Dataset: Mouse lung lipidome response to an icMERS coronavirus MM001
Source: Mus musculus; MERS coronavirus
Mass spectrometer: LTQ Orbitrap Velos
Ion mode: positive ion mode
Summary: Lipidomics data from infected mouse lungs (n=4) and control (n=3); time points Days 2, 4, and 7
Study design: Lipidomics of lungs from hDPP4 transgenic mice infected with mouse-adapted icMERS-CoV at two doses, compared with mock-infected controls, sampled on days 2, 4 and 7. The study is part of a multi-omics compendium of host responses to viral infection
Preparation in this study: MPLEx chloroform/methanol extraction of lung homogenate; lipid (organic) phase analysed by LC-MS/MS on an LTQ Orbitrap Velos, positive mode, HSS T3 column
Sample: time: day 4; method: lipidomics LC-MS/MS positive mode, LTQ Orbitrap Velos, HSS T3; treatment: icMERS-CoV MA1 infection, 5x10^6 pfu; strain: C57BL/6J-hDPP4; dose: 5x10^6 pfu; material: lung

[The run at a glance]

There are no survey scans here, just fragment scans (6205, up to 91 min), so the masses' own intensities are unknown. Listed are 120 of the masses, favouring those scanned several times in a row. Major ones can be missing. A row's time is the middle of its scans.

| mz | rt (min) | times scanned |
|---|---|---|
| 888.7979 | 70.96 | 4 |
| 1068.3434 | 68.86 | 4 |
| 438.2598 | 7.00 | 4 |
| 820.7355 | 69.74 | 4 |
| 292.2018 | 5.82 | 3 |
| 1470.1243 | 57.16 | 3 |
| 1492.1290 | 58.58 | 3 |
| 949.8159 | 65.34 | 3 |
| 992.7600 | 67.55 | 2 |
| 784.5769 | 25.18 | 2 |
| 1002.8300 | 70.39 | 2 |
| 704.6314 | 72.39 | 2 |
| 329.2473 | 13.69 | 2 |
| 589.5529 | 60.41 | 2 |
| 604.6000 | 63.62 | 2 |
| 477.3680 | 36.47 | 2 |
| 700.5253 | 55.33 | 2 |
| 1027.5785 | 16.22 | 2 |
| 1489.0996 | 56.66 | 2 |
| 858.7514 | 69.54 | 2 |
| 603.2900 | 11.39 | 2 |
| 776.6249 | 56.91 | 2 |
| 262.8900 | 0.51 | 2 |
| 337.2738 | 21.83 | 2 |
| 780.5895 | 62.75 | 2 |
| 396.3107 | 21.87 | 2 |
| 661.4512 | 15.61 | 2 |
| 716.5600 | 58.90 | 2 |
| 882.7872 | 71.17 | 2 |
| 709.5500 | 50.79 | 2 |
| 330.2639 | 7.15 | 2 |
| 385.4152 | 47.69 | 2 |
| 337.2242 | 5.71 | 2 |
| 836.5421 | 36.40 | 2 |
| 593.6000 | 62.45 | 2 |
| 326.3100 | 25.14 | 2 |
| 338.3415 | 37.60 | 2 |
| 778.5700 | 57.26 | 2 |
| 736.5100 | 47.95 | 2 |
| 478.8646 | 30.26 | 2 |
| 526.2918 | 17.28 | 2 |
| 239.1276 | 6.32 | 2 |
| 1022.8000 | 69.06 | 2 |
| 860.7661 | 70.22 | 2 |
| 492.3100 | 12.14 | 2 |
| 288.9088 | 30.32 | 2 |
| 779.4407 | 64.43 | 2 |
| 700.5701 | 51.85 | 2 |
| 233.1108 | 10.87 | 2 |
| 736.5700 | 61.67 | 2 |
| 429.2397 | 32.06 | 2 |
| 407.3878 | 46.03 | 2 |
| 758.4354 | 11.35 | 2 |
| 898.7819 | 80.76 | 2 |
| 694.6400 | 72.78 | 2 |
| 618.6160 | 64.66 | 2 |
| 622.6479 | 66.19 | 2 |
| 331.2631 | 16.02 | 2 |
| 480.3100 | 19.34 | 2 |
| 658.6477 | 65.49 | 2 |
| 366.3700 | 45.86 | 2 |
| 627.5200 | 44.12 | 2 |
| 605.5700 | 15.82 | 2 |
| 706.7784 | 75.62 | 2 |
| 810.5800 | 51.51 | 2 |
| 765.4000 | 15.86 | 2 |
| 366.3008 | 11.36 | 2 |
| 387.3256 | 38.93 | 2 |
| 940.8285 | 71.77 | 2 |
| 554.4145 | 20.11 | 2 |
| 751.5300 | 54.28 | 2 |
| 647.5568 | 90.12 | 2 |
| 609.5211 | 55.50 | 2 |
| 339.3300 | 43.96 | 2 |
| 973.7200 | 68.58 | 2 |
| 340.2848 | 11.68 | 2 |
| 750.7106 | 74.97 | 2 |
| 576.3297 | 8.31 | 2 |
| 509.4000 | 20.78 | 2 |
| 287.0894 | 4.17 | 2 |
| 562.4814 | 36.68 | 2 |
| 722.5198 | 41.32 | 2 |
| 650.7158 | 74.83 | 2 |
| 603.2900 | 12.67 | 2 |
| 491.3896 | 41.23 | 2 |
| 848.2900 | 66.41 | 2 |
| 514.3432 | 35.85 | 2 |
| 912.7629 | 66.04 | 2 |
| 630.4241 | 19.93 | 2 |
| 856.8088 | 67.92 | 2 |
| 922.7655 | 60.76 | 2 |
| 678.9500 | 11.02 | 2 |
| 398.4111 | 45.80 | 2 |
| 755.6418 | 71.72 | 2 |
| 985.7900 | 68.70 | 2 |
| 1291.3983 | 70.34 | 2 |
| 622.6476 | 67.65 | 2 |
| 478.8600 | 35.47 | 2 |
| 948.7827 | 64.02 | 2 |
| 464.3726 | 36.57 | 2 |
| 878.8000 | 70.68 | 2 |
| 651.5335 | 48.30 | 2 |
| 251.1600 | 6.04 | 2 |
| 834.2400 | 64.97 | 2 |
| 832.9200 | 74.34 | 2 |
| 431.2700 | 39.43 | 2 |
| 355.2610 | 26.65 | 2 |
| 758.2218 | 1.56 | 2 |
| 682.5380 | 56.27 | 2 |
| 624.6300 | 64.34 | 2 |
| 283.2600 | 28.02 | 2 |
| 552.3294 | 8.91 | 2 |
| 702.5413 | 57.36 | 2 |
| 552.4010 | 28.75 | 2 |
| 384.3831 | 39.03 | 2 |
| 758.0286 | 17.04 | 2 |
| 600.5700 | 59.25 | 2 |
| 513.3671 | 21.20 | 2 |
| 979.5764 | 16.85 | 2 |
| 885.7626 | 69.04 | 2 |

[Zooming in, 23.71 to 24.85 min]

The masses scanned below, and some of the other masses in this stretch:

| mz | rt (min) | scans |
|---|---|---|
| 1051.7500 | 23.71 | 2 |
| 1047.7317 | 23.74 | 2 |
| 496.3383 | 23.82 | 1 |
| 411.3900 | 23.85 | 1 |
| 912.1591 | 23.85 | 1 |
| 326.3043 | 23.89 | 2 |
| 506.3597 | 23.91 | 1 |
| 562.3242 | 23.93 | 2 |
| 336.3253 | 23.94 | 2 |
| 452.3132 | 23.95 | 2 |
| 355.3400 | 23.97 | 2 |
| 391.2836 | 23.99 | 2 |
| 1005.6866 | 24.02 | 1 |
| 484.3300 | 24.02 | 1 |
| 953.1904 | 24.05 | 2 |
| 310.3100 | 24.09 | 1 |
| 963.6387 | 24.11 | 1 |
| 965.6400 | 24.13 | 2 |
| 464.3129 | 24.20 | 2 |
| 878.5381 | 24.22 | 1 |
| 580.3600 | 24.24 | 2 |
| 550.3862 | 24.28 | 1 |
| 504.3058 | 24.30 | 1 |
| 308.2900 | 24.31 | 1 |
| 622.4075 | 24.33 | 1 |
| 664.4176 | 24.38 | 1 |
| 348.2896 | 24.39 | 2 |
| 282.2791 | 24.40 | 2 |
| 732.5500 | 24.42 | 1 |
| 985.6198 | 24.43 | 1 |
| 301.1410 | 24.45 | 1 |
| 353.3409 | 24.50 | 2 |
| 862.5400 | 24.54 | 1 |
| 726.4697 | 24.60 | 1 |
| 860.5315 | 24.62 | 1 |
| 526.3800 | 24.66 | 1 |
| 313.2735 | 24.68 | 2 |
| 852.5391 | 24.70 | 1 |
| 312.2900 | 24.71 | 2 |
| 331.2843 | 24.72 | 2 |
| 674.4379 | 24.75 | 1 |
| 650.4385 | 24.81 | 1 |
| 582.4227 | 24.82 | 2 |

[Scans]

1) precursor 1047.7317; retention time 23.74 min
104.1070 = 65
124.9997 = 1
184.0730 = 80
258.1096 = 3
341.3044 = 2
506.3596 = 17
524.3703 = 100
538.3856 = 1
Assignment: Composition C52H109N2O14P2+; not identified further. (p = 0.99). Likely class: Glycerophospholipids.
Peak assignments:
- 104.1070 C5H14NO+
- 184.0730 C5H15NO4P+

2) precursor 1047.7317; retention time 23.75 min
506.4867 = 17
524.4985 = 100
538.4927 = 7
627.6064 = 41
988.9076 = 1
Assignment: Tentative composition C52H109N2O14P2+. Much of the strong signal is not assigned to this ion.

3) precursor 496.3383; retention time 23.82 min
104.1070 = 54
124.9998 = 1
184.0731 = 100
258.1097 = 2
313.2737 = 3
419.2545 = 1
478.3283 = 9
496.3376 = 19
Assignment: Level 3: LPC 16:0 | C24H50NO7P | [M+H]+.
Peak assignments:
- 104.1070 C5H14NO+
- 184.0731 C5H15NO4P+
- 478.3283 C24H49NO6P+ (loss of H2O)
- 496.3376 precursor

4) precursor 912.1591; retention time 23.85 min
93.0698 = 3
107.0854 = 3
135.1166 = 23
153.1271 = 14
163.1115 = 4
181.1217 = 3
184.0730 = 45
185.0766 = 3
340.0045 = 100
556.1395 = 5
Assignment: Tentatively 3-Hydroxy-3-methylglutaryl-CoA, CC(O)(CC(=O)O)CC(=O)SCCNC(=O)CCNC(=O)C(O)C(C)(C)COP(=O)(O)OP(=O)(O)OCC1OC(n2cnc3c(N)ncnc32)C(O)C1OP(=O)(O)O or a related isomer (C27H44N7O20P3S, [M+H]+). (p = 0.53).
Peak assignments:
- 135.1166 C10H15+
- 184.0730 C5H15NO4P+
Candidates for C27H44N7O20P3S [M+H]+, with the chance of each:
- 3-Hydroxy-3-methylglutaryl-CoA, CC(O)(CC(=O)O)CC(=O)SCCNC(=O)CCNC(=O)C(O)C(C)(C)COP(=O)(O)OP(=O)(O)OCC1OC(n2cnc3c(N)ncnc32)C(O)C1OP(=O)(O)O (0.37)
- not listed (0.63)

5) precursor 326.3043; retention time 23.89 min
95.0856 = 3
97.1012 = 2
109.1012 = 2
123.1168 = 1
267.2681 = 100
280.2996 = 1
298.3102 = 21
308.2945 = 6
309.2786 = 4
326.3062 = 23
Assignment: Likely formula C20H39NO2 ([M+H]+, ion C20H40NO2+). (p = 0.74).
Peak assignments:
- 267.2681 C18H35O+ (loss of C2H5NO)
- 298.3102 C19H40NO+ (loss of CO)
- 308.2945 C20H38NO+ (loss of H2O)
- 326.3062 precursor
Candidates for C20H39NO2 [M+H]+, with the chance of each:
- N-(2-oxoethyl)octadecanamide, CCCCCCCCCCCCCCCCCC(=O)NCC=O (0.26)
- not listed (0.74)

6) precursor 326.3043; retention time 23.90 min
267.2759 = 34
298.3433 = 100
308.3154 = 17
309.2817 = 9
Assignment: Composition C20H40NO2+; not identified further. Much of the strong signal is not assigned to this ion.

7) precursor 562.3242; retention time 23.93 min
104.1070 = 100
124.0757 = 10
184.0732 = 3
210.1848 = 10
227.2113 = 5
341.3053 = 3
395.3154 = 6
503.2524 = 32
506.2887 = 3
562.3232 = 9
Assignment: A weak lead: LPC 18:0, C26H54NO7P, [M+K]+. (p = 0.67).
Peak assignments:
- 104.1070 C5H14NO+
- 124.0757 C7H10NO+
- 210.1848 C13H24NO+
- 395.3154 C24H43O4+
- 503.2524 C23H45KO7P+ (loss of C3H9N)
- 562.3232 precursor

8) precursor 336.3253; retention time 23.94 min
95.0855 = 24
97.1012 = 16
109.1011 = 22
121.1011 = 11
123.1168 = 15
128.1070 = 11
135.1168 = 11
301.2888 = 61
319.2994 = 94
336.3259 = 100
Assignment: A weak lead: FA 22:2 amide, C22H41NO, [M+H]+. (p = 0.81).
Peak assignments:
- 95.0855 C7H11+
- 97.1012 C7H13+
- 109.1011 C8H13+
- 121.1011 C9H13+
- 123.1168 C9H15+
- 128.1070 C7H14NO+
- 135.1168 C10H15+
- 301.2888 C22H37+ (loss of H2O + NH3)
- 319.2994 C22H39O+ (loss of NH3)
- 336.3259 precursor

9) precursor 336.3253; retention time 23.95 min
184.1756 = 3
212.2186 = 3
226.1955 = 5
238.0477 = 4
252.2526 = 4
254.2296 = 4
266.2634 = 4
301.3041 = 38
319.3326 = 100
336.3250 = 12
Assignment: Composition C22H42NO+; not identified further. This scan alone may not settle the call. Much of the strong signal is not assigned to this ion.

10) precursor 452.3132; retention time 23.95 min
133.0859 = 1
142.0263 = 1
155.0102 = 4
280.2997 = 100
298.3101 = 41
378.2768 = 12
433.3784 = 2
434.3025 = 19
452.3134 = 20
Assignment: A weak lead: LPE O-17:1, C22H46NO6P, [M+H]+. (p = 0.64).
Peak assignments:
- 280.2997 C19H38N+
- 298.3101 C19H40NO+
- 378.2768 C19H41NO4P+ (loss of C3H6O2)
- 434.3025 C22H45NO5P+ (loss of H2O)
- 452.3134 precursor

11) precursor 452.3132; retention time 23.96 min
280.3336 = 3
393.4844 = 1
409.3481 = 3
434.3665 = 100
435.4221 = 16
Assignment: Composition C22H47NO6P+; not identified further. This scan alone may not settle the call. Much of the strong signal is not assigned to this ion.

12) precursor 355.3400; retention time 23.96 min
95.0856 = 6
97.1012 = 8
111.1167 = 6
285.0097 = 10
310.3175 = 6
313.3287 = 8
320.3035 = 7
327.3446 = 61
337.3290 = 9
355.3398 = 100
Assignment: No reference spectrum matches. Formula: undetermined. Losses from the precursor: H2O to 337.3290, CO to 327.3446, H2O + NH3 to 320.3035, C2H2O to 313.3287. Small ions: 111.1167 C8H15+, 97.1012 C7H13+, 95.0856 C7H11+.

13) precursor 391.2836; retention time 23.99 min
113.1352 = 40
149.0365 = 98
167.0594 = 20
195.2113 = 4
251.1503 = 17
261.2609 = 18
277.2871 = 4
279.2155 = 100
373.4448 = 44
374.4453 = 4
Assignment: Tentative composition C24H39O4+. Much of the strong signal is not assigned to this ion.

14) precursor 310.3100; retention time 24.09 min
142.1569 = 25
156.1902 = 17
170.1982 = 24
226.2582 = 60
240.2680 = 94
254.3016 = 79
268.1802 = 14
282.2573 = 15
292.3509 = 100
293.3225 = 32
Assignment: Tentative composition C20H40NO+.

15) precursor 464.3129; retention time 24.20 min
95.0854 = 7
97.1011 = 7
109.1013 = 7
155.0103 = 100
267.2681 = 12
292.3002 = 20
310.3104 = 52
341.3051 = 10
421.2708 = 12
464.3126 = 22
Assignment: Likely formula C23H46NO6P ([M+H]+, ion C23H47NO6P+). (p = 0.78). Likely class: Glycerophospholipids.
Peak assignments:
- 95.0854 C7H11+
- 97.1011 C7H13+
- 109.1013 C8H13+
- 155.0103 C3H8O5P+
- 267.2681 C18H35O+
- 292.3002 C20H38N+
- 310.3104 C20H40NO+
- 341.3051 C21H41O3+
- 421.2708 C21H42O6P+ (loss of C2H5N)
- 464.3126 precursor

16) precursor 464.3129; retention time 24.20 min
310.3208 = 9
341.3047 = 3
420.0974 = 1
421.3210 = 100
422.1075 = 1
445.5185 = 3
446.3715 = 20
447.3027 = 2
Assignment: Composition C23H47NO6P+; not identified further. This scan alone may not settle the call. Much of the strong signal is not assigned to this ion.

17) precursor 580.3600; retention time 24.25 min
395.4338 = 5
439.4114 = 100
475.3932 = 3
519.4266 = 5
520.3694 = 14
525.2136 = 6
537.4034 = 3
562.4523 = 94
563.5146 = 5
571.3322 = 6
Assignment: Composition C28H55NO9P+; not identified further. This scan alone may not settle the call. Much of the strong signal is not assigned to this ion.

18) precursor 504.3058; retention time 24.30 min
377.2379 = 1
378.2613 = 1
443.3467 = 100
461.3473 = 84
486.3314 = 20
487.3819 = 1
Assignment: Tentative composition C23H48NNaO7P+. This scan alone may not settle the call. Much of the strong signal is not assigned to this ion.

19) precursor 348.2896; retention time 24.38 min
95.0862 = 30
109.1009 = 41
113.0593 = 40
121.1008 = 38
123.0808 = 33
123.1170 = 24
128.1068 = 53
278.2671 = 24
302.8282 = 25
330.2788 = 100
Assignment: Composition C22H38NO2+; not identified further. (p = 0.99).
Peak assignments:
- 95.0862 C7H11+
- 109.1009 C8H13+
- 113.0593 C6H9O2+
- 121.1008 C9H13+
- 123.0808 C8H11O+
- 123.1170 C9H15+
- 128.1068 C7H14NO+
- 330.2788 C22H36NO+ (loss of H2O)

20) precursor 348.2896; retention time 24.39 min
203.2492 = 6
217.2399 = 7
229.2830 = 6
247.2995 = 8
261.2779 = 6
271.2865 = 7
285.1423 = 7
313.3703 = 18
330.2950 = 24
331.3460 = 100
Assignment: Tentative composition C22H38NO2+. Much of the strong signal is not assigned to this ion.

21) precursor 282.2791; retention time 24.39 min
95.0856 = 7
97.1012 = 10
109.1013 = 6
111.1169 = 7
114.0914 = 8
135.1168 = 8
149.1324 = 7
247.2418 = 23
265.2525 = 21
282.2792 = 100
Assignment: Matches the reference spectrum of FA 18:1 amide: C18H35NO, ion [M+H]+. Class: fatty acid amide.
Peak assignments:
- 95.0856 C7H11+
- 97.1012 C7H13+
- 109.1013 C8H13+
- 111.1169 C8H15+
- 114.0914 C6H12NO+
- 135.1168 C10H15+
- 149.1324 C11H17+
- 247.2418 C18H31+ (loss of H2O + NH3)
- 265.2525 C18H33O+ (loss of NH3)
- 282.2792 precursor

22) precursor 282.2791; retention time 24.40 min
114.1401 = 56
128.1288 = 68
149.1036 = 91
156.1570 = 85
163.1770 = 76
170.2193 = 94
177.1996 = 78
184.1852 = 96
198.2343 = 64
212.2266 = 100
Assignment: Tentative composition C18H36NO+. Much of the strong signal is not assigned to this ion.

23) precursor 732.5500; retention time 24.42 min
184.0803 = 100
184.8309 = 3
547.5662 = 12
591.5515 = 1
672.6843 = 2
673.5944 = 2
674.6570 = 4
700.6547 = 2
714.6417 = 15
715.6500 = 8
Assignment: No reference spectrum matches. Formula candidates: C40H79NO8P+, score 0.16.

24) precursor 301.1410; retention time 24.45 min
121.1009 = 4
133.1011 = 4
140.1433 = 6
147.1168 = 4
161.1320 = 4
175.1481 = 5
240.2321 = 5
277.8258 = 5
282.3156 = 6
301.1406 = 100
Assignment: Likely formula C16H22O4 ([M+Na]+, ion C16H22NaO4+). This scan alone may not settle the call. (p = 0.70).
Peak assignments:
- 121.1009 C9H13+
- 133.1011 C10H13+
- 147.1168 C11H15+
- 161.1320 C12H17+
- 175.1481 C13H19+
- 301.1406 precursor
Candidates for C16H22O4 [M+Na]+, with the chance of each:
- Diisobutyl phthalate, CC(C)COC(=O)c1ccccc1C(=O)OCC(C)C (0.18)
- Dibutyl terephthalate, CCCCOC(=O)c1ccc(C(=O)OCCCC)cc1 (0.07)
- not listed (0.75)

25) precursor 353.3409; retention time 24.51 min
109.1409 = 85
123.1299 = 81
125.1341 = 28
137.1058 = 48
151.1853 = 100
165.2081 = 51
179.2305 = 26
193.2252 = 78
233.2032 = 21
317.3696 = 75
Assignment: Composition C23H45O2+; not identified further. This scan alone may not settle the call. Much of the strong signal is not assigned to this ion.

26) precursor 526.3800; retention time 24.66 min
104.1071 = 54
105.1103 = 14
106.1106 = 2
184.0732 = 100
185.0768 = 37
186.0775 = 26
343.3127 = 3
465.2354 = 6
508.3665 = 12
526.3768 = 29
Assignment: Tentative composition C26H55NO7P+. The selected precursor is its M+2 isotope peak. (p = 0.65)

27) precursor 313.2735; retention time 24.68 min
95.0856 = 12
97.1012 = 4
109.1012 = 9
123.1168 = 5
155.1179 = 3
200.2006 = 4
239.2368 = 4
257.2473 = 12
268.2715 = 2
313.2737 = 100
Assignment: Probably MG 16:0, C19H38O4, as [M+H-H2O]+. (p = 0.72).
Peak assignments:
- 95.0856 C7H11+
- 97.1012 C7H13+
- 109.1012 C8H13+
- 123.1168 C9H15+
- 239.2368 C16H31O+ (loss of C3H6O2)
- 257.2473 C16H33O2+ (loss of C3H4O)
- 313.2737 precursor

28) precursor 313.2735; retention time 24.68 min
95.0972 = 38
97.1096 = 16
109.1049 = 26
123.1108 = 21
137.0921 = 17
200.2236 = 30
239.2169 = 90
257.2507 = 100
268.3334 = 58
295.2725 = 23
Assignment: Composition C19H37O3+; not identified further. This scan alone may not settle the call.

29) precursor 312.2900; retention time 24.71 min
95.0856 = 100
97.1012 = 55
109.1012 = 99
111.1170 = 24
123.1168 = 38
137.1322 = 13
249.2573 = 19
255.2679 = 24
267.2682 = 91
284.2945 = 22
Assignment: Likely formula C19H37NO2 ([M+H]+, ion C19H38NO2+). (p = 0.86).
Peak assignments:
- 95.0856 C7H11+
- 97.1012 C7H13+
- 109.1012 C8H13+
- 111.1170 C8H15+
- 123.1168 C9H15+
- 137.1322 C10H17+
- 249.2573 C18H33+ (loss of CH5NO2)
- 255.2679 C17H35O+ (loss of C2H3NO)
- 267.2682 C18H35O+ (loss of CH3NO)
- 284.2945 C18H38NO+ (loss of CO)
Candidates for C19H37NO2 [M+H]+, with the chance of each:
- CCCCCCCCCCCCCCCC(=O)CCNC=O (in silico) (0.15)
- N-formyloctadecanamide, CCCCCCCCCCCCCCCCCC(=O)NC=O (0.03)
- not listed (0.82)

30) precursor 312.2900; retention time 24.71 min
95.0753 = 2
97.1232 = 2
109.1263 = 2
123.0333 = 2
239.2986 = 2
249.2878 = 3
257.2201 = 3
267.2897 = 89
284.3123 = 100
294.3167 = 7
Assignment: Composition C19H38NO2+; not identified further. This scan alone may not settle the call.

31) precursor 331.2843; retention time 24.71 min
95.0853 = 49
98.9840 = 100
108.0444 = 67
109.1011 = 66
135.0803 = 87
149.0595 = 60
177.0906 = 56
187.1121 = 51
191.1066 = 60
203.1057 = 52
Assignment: Tentative composition C19H39O4+. This ion alone may not settle the call.

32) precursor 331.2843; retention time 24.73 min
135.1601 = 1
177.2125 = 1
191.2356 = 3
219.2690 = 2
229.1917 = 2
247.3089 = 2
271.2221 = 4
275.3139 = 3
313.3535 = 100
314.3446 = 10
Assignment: Tentative composition C19H39O4+. This ion alone may not settle the call. Much of the strong signal is not assigned to this ion.

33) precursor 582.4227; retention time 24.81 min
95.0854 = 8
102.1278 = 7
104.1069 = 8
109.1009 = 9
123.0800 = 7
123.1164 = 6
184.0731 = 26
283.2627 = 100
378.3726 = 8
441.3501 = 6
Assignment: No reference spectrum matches. Formula: undetermined. Small ions: 123.1164 C9H15+, 109.1009 C8H13+, 104.1069 C5H14NO+, 102.1278 C6H16N+, 95.0854 C7H11+.

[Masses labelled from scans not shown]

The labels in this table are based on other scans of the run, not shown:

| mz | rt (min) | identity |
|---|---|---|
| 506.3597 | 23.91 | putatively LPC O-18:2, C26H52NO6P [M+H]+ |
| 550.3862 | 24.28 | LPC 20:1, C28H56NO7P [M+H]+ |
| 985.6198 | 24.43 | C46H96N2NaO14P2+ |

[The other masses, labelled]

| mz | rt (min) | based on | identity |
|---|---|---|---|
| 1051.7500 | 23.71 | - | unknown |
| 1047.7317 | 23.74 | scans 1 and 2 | C52H109N2O14P2+ |
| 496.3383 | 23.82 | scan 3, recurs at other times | LPC 16:0, C24H50NO7P [M+H]+ (perhaps background, or a peak's tail) |
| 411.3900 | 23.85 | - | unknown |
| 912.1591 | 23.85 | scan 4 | tentatively 3-Hydroxy-3-methylglutaryl-CoA or an isomer, C27H44N7O20P3S [M+H]+ |
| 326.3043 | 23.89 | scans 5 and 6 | probably C20H39NO2 [M+H]+ |
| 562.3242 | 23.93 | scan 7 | tentatively LPC 18:0, C26H54NO7P [M+K]+ |
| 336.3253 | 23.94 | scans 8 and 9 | tentatively FA 22:2 amide, C22H41NO [M+H]+, usually a lab contaminant |
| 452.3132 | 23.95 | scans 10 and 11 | tentatively LPE O-17:1, C22H46NO6P [M+H]+ |
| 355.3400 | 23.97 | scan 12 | unknown |
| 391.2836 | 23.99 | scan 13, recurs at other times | tentatively C24H39O4+ (the spectrum may be mixed) (perhaps background, or a peak's tail) |
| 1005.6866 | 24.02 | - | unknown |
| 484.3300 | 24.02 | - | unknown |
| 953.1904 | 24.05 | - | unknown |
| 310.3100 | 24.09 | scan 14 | tentatively C20H40NO+ |
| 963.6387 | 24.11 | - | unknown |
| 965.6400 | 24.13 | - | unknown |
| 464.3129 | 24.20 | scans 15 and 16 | probably C23H46NO6P [M+H]+ |
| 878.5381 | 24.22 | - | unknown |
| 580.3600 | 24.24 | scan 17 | probably C28H55NO9P+ (the spectrum may be mixed) |
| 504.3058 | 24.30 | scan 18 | tentatively C23H48NNaO7P+ (the spectrum may be mixed) |
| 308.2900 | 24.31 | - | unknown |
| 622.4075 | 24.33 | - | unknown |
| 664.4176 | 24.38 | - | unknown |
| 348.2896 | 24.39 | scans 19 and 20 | C22H38NO2+ |
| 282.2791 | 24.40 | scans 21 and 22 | putatively FA 18:1 amide, C18H35NO [M+H]+, usually a lab contaminant |
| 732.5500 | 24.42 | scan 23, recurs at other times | unknown (perhaps background, or a peak's tail) |
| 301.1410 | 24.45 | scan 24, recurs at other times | probably C16H22O4 [M+Na]+ (perhaps background, or a peak's tail) |
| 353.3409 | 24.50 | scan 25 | probably C23H45O2+ (the spectrum may be mixed) |
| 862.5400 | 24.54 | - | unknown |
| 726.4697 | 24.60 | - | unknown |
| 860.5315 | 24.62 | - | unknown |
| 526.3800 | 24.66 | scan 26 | perhaps an isotope peak of C26H55NO7P+ |
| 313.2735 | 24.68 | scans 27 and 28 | likely MG 16:0, C19H38O4 [M+H-H2O]+ |
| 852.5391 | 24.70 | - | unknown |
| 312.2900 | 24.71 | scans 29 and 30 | probably C19H37NO2 [M+H]+ |
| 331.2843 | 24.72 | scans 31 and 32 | tentatively C19H39O4+ |
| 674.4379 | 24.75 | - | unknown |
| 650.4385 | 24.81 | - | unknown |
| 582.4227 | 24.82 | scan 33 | unknown |